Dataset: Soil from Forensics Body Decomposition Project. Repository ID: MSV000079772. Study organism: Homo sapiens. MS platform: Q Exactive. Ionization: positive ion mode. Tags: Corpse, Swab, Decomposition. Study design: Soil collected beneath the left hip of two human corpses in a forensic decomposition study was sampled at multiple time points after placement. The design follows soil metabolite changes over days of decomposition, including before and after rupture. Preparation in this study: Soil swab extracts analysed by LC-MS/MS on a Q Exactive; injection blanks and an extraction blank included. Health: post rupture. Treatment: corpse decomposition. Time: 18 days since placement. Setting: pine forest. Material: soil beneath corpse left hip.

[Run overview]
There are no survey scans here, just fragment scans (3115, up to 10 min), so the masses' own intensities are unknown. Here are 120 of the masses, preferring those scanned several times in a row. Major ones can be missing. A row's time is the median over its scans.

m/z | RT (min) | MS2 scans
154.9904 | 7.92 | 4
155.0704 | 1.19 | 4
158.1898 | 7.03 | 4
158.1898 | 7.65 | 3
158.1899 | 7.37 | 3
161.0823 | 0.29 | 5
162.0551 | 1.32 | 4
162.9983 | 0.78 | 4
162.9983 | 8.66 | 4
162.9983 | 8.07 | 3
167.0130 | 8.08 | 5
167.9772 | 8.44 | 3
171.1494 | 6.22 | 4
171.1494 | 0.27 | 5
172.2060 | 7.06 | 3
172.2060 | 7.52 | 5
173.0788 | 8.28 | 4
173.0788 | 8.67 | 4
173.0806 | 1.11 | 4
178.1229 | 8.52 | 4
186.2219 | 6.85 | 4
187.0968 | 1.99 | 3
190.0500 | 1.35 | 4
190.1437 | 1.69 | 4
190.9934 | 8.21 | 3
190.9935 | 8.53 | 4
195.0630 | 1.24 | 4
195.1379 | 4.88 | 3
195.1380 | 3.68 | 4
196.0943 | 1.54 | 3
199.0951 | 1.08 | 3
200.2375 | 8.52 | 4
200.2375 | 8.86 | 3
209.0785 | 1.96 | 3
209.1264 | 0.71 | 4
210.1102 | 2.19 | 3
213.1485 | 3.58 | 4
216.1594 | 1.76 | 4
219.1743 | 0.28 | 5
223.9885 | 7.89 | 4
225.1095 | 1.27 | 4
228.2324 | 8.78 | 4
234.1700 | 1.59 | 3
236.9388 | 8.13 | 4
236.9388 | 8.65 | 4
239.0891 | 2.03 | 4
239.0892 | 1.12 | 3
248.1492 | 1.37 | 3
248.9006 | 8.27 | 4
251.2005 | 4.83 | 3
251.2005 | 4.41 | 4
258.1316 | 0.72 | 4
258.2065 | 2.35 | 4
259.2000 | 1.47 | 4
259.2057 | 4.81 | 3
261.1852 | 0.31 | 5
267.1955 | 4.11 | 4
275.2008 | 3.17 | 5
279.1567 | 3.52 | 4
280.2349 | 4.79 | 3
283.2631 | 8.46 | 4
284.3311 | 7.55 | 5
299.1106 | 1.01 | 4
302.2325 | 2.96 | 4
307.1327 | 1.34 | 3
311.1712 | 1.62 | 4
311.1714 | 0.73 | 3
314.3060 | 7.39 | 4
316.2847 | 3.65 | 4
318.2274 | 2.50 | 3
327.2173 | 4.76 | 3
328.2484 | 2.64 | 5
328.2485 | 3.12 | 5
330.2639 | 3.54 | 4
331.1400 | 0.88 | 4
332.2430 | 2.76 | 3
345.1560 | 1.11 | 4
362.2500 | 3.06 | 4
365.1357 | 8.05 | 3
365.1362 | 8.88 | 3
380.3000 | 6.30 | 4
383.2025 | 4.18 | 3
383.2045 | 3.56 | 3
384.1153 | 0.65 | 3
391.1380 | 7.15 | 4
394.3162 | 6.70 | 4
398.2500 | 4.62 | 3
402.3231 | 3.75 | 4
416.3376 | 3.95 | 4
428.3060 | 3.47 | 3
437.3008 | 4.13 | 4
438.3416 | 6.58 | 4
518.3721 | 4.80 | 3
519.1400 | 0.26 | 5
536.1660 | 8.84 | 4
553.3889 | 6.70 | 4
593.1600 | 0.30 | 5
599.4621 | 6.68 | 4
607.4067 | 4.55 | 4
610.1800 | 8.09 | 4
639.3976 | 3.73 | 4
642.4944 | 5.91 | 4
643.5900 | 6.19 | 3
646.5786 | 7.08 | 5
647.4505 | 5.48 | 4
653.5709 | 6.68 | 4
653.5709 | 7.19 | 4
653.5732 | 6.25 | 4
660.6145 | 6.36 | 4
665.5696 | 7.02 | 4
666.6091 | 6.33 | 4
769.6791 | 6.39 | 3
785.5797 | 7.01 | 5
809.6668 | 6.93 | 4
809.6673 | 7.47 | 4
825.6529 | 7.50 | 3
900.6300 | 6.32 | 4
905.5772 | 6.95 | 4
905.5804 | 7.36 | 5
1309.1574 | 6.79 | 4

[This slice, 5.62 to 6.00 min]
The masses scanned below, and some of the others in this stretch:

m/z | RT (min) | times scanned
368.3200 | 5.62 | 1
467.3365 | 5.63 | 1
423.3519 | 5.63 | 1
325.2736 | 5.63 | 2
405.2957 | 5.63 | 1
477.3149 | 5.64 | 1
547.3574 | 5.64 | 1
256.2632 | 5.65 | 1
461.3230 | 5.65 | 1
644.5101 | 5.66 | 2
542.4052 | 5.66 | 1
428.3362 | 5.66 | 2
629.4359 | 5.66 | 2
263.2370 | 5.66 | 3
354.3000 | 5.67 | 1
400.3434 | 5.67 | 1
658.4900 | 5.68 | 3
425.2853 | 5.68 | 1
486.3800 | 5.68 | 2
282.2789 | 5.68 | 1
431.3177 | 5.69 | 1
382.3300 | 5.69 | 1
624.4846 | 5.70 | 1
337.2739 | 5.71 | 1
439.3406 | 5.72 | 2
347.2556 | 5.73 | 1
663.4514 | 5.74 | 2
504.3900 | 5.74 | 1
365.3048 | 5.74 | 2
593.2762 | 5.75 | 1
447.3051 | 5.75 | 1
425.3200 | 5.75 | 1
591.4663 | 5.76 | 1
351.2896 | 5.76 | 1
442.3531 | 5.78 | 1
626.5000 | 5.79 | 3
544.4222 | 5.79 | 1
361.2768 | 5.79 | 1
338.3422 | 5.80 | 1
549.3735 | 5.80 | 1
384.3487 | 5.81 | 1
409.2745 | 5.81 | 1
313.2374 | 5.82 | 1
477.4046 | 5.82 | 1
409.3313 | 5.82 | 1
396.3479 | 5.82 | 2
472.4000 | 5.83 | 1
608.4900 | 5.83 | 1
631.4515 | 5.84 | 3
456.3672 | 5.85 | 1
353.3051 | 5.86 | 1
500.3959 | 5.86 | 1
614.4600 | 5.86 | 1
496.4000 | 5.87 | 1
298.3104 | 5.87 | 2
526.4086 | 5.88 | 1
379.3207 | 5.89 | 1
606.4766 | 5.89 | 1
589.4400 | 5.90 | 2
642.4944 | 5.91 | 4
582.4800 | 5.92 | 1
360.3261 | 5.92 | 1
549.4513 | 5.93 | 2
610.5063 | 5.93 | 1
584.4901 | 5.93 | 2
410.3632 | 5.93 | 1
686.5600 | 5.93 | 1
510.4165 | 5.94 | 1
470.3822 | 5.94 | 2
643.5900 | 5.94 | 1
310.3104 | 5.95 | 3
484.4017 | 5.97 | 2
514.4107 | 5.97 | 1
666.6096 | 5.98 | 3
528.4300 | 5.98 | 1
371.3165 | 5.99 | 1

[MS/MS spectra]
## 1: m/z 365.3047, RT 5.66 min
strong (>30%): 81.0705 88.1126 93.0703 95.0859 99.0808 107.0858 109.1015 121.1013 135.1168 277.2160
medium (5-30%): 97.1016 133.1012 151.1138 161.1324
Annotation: Composition C23H41O3+; not identified further.
Annotated peaks:
  81.0705: C6H9+
  93.0703: C7H9+
  95.0859: C7H11+
  97.1016: C7H13+
  99.0808: C6H11O+
  107.0858: C8H11+
  109.1015: C8H13+
  161.1324: C12H17+
  277.2160: C18H29O2+

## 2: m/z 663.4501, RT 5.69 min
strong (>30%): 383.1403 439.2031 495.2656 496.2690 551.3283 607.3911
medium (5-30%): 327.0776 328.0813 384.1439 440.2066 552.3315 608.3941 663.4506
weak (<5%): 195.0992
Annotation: Likely Tris(2,4-di-tert-butylphenyl)phosphate, CC(C)(C)c1ccc(OP(=O)(Oc2ccc(C(C)(C)C)cc2C(C)(C)C)Oc2ccc(C(C)(C)C)cc2C(C)(C)C)c(C(C)(C)C)c1 (C42H63O4P, [M+H]+). Class: Organic phosphoric acids and derivatives.
Structure candidates for C42H63O4P [M+H]+, most likely first:
  Tris(2,4-di-tert-butylphenyl)phosphate, CC(C)(C)c1ccc(OP(=O)(Oc2ccc(C(C)(C)C)cc2C(C)(C)C)Oc2ccc(C(C)(C)C)cc2C(C)(C)C)c(C(C)(C)C)c1: 72%
  not listed: 28%
Annotated peaks:
  327.0776: C18H16O4P+
  383.1403: C22H24O4P+
  439.2031: C26H32O4P+
  495.2656: C30H40O4P+
  551.3283: C34H48O4P+
  607.3911: C38H56O4P+
  663.4506: C42H64O4P+ precursor

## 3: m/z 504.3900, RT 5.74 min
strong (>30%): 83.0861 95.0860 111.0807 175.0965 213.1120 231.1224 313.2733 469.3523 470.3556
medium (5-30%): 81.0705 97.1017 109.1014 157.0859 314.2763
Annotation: C27H54NO7+; most likely C27H50O7 as [M+NH4]+. No structure assigned. Class: Glycerolipids.
Annotated peaks:
  81.0705: C6H9+
  83.0861: C6H11+
  95.0860: C7H11+
  97.1017: C7H13+
  109.1014: C8H13+
  111.0807: C7H11O+
  157.0859: C8H13O3+
  175.0965: C8H15O4+
  213.1120: C11H17O4+
  231.1224: C11H19O5+
  313.2733: C19H37O3+
  469.3523: C27H49O6+

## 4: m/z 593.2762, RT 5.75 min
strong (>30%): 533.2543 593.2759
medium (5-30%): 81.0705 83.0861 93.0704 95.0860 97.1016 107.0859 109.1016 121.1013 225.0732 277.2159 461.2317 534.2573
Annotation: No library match. Formula candidates: C29H46NaO9S+ 0.11. Losses from the precursor: C2H4O2 to 533.2543. By mass alone: 109.1016 C8H13+, 107.0859 C8H11+, 97.1016 C7H13+, 95.0860 C7H11+, 93.0704 C7H9+, 83.0861 C6H11+, 81.0705 C6H9+.

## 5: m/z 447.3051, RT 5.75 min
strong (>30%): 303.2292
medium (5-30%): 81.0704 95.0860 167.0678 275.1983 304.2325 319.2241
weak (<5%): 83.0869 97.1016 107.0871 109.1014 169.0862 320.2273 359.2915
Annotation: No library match. No formula scored well. By mass alone: 95.0860 C7H11+, 81.0704 C6H9+.

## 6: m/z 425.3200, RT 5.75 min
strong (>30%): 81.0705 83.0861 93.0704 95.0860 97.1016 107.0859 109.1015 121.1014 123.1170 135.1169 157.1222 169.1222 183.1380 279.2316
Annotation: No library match. Formula candidates: C24H45N2O2S+ 0.10. By mass alone: 123.1170 C9H15+, 109.1015 C8H13+, 107.0859 C8H11+, 97.1016 C7H13+, 95.0860 C7H11+, 93.0704 C7H9+, 83.0861 C6H11+, 81.0705 C6H9+.

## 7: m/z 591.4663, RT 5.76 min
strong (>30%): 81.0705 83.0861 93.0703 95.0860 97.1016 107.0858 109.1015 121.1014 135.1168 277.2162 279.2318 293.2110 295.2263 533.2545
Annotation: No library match. No formula scored well. By mass alone: 109.1015 C8H13+, 107.0858 C8H11+, 97.1016 C7H13+, 95.0860 C7H11+, 93.0703 C7H9+, 83.0861 C6H11+, 81.0705 C6H9+.

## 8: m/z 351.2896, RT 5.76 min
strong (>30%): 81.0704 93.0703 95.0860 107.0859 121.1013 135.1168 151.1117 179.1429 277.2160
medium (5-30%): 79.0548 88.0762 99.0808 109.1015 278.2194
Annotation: Composition C22H39O3+; not identified further.
Annotated peaks:
  79.0548: C6H7+
  81.0704: C6H9+
  93.0703: C7H9+
  95.0860: C7H11+
  99.0808: C6H11O+
  107.0859: C8H11+
  109.1015: C8H13+
  151.1117: C10H15O+
  179.1429: C12H19O+
  277.2160: C18H29O2+

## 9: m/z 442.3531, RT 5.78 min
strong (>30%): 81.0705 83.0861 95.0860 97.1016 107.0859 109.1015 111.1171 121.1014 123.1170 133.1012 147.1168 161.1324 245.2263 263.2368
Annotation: The ion is best explained as C25H48NO5+.
Annotated peaks:
  81.0705: C6H9+
  83.0861: C6H11+
  95.0860: C7H11+
  97.1016: C7H13+
  107.0859: C8H11+
  109.1015: C8H13+
  111.1171: C8H15+
  123.1170: C9H15+
  147.1168: C11H15+
  161.1324: C12H17+
  263.2368: C18H31O+

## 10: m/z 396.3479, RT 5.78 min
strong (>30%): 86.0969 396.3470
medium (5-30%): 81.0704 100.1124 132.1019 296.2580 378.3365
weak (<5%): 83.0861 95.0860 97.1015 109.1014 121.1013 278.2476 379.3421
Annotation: Composition C24H46NO3+; not identified further.
Annotated peaks:
  81.0704: C6H9+
  83.0861: C6H11+
  86.0969: C5H12N+
  95.0860: C7H11+
  97.1015: C7H13+
  100.1124: C6H14N+
  109.1014: C8H13+
  132.1019: C6H14NO2+
  278.2476: C18H32NO+
  296.2580: C18H34NO2+
  378.3365: C24H44NO2+
  396.3470: C24H46NO3+ precursor

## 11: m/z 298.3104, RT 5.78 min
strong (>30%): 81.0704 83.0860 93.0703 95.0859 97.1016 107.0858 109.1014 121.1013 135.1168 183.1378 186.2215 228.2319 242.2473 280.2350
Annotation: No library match. Formula candidates: C19H40NO+ 0.72. Top candidate: [M+H]+ of C19H39NO. Assuming C19H40NO+: fragment formulas: 228.2319 C14H30NO+, 186.2215 C12H28N+, 109.1014 C8H13+, 107.0858 C8H11+, 97.1016 C7H13+, 95.0859 C7H11+, 93.0703 C7H9+, 83.0860 C6H11+, 81.0704 C6H9+. Losses from the precursor: C4H8 to 242.2473.

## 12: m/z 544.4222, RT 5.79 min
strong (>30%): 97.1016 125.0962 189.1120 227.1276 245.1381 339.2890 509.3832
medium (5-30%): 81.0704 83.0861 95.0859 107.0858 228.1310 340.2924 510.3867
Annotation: Ion formula probably C30H58NO7+.
Annotated peaks:
  81.0704: C6H9+
  83.0861: C6H11+
  95.0859: C7H11+
  97.1016: C7H13+
  107.0858: C8H11+
  189.1120: C9H17O4+
  227.1276: C12H19O4+
  245.1381: C12H21O5+
  339.2890: C21H39O3+
  509.3832: C30H53O6+

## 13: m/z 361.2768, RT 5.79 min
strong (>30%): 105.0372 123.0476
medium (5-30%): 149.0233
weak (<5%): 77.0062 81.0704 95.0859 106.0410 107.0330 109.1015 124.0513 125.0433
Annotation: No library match. Formula candidates: C20H41O3S+ 0.53. Top candidate: [M+H]+ of C20H40O3S. Assuming C20H41O3S+: assigned product ions: 123.0476 C4H11O2S+, 105.0372 C4H9OS+.

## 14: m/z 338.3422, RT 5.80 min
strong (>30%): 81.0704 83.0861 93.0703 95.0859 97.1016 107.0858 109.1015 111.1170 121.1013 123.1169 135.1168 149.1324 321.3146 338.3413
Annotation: Composition C22H44NO+; not identified further. Class: Fatty Acyls.
Annotated peaks:
  81.0704: C6H9+
  83.0861: C6H11+
  93.0703: C7H9+
  95.0859: C7H11+
  97.1016: C7H13+
  107.0858: C8H11+
  109.1015: C8H13+
  111.1170: C8H15+
  123.1169: C9H15+
  149.1324: C11H17+
  321.3146: C22H41O+
  338.3413: C22H44NO+ precursor

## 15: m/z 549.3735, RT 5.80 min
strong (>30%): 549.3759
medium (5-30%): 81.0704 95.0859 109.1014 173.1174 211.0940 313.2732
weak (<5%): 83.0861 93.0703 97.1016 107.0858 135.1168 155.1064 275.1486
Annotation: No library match. Formula candidates: C27H53N2O9+ 0.10. By mass alone: 173.1174 C9H17O3+, 109.1014 C8H13+, 107.0858 C8H11+, 97.1016 C7H13+, 95.0859 C7H11+, 93.0703 C7H9+, 83.0861 C6H11+, 81.0704 C6H9+.

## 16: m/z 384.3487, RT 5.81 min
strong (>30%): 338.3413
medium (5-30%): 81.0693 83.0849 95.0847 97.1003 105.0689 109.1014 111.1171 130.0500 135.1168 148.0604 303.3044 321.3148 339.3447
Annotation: Composition C23H46NO3+; not identified further.
Annotated peaks:
  81.0693: C6H9+
  83.0849: C6H11+
  95.0847: C7H11+
  109.1014: C8H13+
  111.1171: C8H15+
  130.0500: C5H8NO3+
  303.3044: C22H39+
  321.3148: C22H41O+
  338.3413: C22H44NO+

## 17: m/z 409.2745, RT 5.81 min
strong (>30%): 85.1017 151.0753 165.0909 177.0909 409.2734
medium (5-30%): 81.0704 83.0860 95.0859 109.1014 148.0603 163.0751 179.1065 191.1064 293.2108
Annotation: Ion formula probably C27H37O3+.
Annotated peaks:
  81.0704: C6H9+
  83.0860: C6H11+
  85.1017: C6H13+
  95.0859: C7H11+
  109.1014: C8H13+
  151.0753: C9H11O2+
  163.0751: C10H11O2+
  165.0909: C10H13O2+
  177.0909: C11H13O2+
  179.1065: C11H15O2+
  191.1064: C12H15O2+
  293.2108: C18H29O3+
  409.2734: C27H37O3+ precursor

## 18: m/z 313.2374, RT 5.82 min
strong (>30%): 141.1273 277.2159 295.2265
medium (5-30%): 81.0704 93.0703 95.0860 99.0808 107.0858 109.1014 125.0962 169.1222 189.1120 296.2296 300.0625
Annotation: Composition C18H33O4+; not identified further.
Annotated peaks:
  81.0704: C6H9+
  93.0703: C7H9+
  95.0860: C7H11+
  99.0808: C6H11O+
  107.0858: C8H11+
  109.1014: C8H13+
  141.1273: C9H17O+
  169.1222: C10H17O2+
  189.1120: C9H17O4+
  277.2159: C18H29O2+
  295.2265: C18H31O3+

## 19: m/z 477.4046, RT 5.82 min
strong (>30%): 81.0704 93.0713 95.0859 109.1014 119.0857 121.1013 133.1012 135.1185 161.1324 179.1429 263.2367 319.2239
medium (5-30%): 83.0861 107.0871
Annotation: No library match. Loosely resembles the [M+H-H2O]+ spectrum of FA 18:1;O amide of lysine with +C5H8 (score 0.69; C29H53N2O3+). Formula candidates: C29H53N2O3+ 0.58. Top candidate: [M+H]+ of C29H52N2O3. Assuming C29H53N2O3+: peaks explained: 263.2367 C18H31O+, 179.1429 C12H19O+, 161.1324 C12H17+, 119.0857 C9H11+, 109.1014 C8H13+, 95.0859 C7H11+, 83.0861 C6H11+, 81.0704 C6H9+.

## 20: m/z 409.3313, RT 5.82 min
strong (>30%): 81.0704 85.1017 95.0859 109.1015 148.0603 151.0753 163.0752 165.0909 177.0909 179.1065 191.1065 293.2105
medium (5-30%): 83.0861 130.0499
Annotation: C25H45O4+; most likely C25H44O4 as [M+H]+. No structure assigned.
Annotated peaks:
  81.0704: C6H9+
  83.0861: C6H11+
  85.1017: C6H13+
  95.0859: C7H11+
  109.1015: C8H13+
  151.0753: C9H11O2+
  163.0752: C10H11O2+
  165.0909: C10H13O2+
  177.0909: C11H13O2+
  179.1065: C11H15O2+
  191.1065: C12H15O2+
  293.2105: C18H29O3+

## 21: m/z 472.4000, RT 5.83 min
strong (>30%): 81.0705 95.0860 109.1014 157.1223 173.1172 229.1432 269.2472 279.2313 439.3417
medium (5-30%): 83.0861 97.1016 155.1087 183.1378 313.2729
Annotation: Ion formula probably C27H54NO5+.
Annotated peaks:
  81.0705: C6H9+
  83.0861: C6H11+
  95.0860: C7H11+
  97.1016: C7H13+
  109.1014: C8H13+
  157.1223: C9H17O2+
  173.1172: C9H17O3+
  183.1378: C11H19O2+
  229.1432: C12H21O4+
  269.2472: C17H33O2+

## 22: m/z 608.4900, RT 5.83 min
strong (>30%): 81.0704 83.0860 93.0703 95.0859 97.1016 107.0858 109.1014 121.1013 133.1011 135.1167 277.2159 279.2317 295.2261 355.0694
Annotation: Ion formula probably C36H66NO6+.
Annotated peaks:
  81.0704: C6H9+
  83.0860: C6H11+
  93.0703: C7H9+
  95.0859: C7H11+
  97.1016: C7H13+
  107.0858: C8H11+
  109.1014: C8H13+
  277.2159: C18H29O2+
  279.2317: C18H31O2+
  295.2261: C18H31O3+

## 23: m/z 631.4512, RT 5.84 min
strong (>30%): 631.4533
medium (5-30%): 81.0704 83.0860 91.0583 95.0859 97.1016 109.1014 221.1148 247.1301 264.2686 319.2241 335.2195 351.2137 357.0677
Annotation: C36H64NaO7+; most likely C36H64O7 as [M+Na]+. No structure assigned. A better scan would help confirm this.
Annotated peaks:
  81.0704: C6H9+
  83.0860: C6H11+
  95.0859: C7H11+
  97.1016: C7H13+
  109.1014: C8H13+
  221.1148: C11H18NaO3+
  247.1301: C13H20NaO3+
  319.2241: C18H32NaO3+
  335.2195: C18H32NaO4+
  351.2137: C18H32NaO5+
  631.4533: C36H64NaO7+ precursor

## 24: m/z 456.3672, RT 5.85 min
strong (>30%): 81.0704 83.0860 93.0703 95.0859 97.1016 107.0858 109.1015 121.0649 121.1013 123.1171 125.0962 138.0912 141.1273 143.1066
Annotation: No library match. Formula candidates: C26H50NO5+ 0.67. Assuming C26H50NO5+: assigned ions: 143.1066 C8H15O2+, 141.1273 C9H17O+, 138.0912 C8H12NO+, 123.1171 C9H15+, 121.0649 C8H9O+, 109.1015 C8H13+, 107.0858 C8H11+, 97.1016 C7H13+, 95.0859 C7H11+, 93.0703 C7H9+, 83.0860 C6H11+, 81.0704 C6H9+.

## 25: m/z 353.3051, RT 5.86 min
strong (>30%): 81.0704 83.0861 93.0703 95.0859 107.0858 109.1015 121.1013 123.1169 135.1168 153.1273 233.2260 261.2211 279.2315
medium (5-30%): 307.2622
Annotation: Level 3: related to the [M+H-H2O]+ ion of 8-hydroxy-8-(3-octyloxiran-2-yl)octanoic acid, CCCCCCCCC1OC1C(O)CCCCCCC(=O)O, with +C4H8 (+56.0626 Da). Ion formula C22H41O3+. Treat the relationship as a lead only.
Annotated peaks:
  81.0704: C6H9+
  83.0861: C6H11+
  93.0703: C7H9+
  95.0859: C7H11+
  107.0858: C8H11+
  109.1015: C8H13+
  123.1169: C9H15+
  153.1273: C10H17O+
  233.2260: C17H29+
  279.2315: C18H31O2+

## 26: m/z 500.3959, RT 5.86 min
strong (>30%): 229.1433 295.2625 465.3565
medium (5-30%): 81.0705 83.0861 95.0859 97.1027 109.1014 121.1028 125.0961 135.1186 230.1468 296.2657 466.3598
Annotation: Ion formula probably C28H54NO6+.
Annotated peaks:
  81.0705: C6H9+
  83.0861: C6H11+
  95.0859: C7H11+
  109.1014: C8H13+
  229.1433: C12H21O4+
  295.2625: C19H35O2+
  465.3565: C28H49O5+

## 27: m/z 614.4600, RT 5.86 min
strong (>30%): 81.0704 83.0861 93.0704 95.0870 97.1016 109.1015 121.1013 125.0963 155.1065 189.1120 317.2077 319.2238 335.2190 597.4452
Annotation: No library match. No formula scored well. By mass alone: 109.1015 C8H13+, 97.1016 C7H13+, 93.0704 C7H9+, 83.0861 C6H11+, 81.0704 C6H9+.

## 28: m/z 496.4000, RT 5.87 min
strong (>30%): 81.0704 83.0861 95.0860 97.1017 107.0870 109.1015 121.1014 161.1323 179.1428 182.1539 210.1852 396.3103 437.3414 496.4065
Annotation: Ion formula probably C29H54NO5+.
Annotated peaks:
  81.0704: C6H9+
  83.0861: C6H11+
  95.0860: C7H11+
  97.1017: C7H13+
  109.1015: C8H13+
  161.1323: C12H17+
  179.1428: C12H19O+
  182.1539: C11H20NO+
  210.1852: C13H24NO+
  396.3103: C23H42NO4+
  496.4065: C29H54NO5+ precursor

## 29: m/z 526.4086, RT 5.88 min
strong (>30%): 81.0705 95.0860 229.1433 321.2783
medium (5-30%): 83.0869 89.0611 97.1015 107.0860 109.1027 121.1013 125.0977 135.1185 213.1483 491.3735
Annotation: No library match. Formula candidates: C30H56NO6+ 0.27. Losses from the precursor: H2O + NH3 to 491.3735. By mass alone: 107.0860 C8H11+, 97.1015 C7H13+, 95.0860 C7H11+, 81.0705 C6H9+.

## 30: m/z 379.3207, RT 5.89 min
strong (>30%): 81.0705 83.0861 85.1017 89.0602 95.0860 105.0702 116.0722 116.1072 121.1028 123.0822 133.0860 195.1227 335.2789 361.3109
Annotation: Ion formula probably C24H43O3+.
Annotated peaks:
  81.0705: C6H9+
  83.0861: C6H11+
  85.1017: C6H13+
  95.0860: C7H11+
  105.0702: C8H9+
  361.3109: C24H41O2+

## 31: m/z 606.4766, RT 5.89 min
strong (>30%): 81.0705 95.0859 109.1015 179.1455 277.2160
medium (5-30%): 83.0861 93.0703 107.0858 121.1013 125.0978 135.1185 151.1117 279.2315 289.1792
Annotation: C36H64NO6+; most likely C36H60O6 as [M+NH4]+. No structure assigned.
Annotated peaks:
  81.0705: C6H9+
  83.0861: C6H11+
  93.0703: C7H9+
  95.0859: C7H11+
  107.0858: C8H11+
  109.1015: C8H13+
  151.1117: C10H15O+
  277.2160: C18H29O2+
  279.2315: C18H31O2+
  289.1792: C18H25O3+

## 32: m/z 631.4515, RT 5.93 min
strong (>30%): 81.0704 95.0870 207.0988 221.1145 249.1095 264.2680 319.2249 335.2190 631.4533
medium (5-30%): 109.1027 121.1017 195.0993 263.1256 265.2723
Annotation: C36H64NaO7+; most likely C36H64O7 as [M+Na]+. No structure assigned. Another ion of the same compound would help confirm this.
Annotated peaks:
  81.0704: C6H9+
  195.0993: C9H16NaO3+
  207.0988: C10H16NaO3+
  221.1145: C11H18NaO3+
  249.1095: C12H18NaO4+
  263.1256: C13H20NaO4+
  319.2249: C18H32NaO3+
  335.2190: C18H32NaO4+
  631.4533: C36H64NaO7+ precursor

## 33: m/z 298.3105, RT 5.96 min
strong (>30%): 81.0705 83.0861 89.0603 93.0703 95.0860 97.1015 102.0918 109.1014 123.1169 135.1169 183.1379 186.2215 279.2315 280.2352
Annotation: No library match. No formula scored well. By mass alone: 102.0918 C5H12NO+, 97.1015 C7H13+, 95.0860 C7H11+, 93.0703 C7H9+, 89.0603 C4H9O2+, 83.0861 C6H11+, 81.0705 C6H9+.

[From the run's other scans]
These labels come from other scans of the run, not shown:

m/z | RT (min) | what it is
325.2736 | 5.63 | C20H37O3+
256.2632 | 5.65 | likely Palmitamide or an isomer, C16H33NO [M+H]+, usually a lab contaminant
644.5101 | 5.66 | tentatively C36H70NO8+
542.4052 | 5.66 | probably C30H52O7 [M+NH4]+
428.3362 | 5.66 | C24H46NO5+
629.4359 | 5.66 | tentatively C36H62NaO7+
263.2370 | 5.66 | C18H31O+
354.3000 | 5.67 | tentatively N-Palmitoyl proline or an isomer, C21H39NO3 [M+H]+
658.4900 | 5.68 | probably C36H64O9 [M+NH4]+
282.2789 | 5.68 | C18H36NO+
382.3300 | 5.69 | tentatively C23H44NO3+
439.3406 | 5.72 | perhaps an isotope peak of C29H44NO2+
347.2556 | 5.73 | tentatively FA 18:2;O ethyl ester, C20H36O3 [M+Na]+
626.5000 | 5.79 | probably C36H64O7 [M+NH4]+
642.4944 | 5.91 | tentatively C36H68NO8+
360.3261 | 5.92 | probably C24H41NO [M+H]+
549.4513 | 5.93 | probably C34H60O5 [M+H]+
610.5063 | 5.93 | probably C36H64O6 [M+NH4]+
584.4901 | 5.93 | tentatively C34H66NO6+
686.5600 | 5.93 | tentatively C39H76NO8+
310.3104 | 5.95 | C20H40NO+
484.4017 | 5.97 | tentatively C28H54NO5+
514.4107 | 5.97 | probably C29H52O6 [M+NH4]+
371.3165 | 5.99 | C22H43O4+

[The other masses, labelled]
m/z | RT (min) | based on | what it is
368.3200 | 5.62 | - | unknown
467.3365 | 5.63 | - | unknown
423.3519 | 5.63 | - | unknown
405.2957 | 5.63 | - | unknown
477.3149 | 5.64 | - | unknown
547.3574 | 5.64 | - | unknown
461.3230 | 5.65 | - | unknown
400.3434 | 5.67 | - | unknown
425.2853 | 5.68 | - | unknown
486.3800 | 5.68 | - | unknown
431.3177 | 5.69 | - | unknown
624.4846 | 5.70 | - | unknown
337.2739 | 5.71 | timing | probably [M+H-NH3]+ of the molecule that gives 354.3000 (tentatively N-Palmitoyl proline or an isomer)
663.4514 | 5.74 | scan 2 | likely Tris(2,4-di-tert-butylphenyl)phosphate, C42H63O4P [M+H]+, usually a lab contaminant
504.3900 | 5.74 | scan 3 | probably C27H50O7 [M+NH4]+
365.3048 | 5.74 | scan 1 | C23H41O3+
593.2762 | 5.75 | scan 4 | unknown
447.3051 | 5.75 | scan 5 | unknown
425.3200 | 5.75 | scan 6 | unknown
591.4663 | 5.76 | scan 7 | unknown
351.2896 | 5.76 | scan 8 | C22H39O3+
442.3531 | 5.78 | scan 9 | C25H48NO5+
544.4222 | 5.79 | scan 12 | tentatively C30H58NO7+
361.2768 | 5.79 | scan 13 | unknown
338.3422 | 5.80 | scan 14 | C22H44NO+
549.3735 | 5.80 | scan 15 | unknown
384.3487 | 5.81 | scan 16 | C23H46NO3+
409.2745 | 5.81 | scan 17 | tentatively C27H37O3+
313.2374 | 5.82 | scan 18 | C18H33O4+
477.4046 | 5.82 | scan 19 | unknown
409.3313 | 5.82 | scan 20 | probably C25H44O4 [M+H]+
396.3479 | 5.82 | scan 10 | C24H46NO3+
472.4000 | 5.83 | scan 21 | tentatively C27H54NO5+
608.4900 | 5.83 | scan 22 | tentatively C36H66NO6+
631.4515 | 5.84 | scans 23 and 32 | probably C36H64O7 [M+Na]+
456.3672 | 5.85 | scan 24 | unknown
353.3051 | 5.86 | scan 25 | C22H41O3+
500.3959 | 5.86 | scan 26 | tentatively C28H54NO6+
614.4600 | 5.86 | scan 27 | unknown
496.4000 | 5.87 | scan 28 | tentatively C29H54NO5+
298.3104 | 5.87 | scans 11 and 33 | unknown
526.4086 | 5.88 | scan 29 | unknown
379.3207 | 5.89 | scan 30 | tentatively C24H43O3+
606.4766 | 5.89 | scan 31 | probably C36H60O6 [M+NH4]+
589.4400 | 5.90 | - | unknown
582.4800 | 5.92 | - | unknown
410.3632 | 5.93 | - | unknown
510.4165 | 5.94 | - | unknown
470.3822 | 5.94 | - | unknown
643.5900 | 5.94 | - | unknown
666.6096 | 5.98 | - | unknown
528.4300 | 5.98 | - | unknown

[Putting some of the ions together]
- At 5.67 min, 2 masses probably come from one molecule, tentatively N-Palmitoyl proline or an isomer (C21H39NO3): 354.3000 [M+H]+ and 337.2739 [M+H-NH3]+.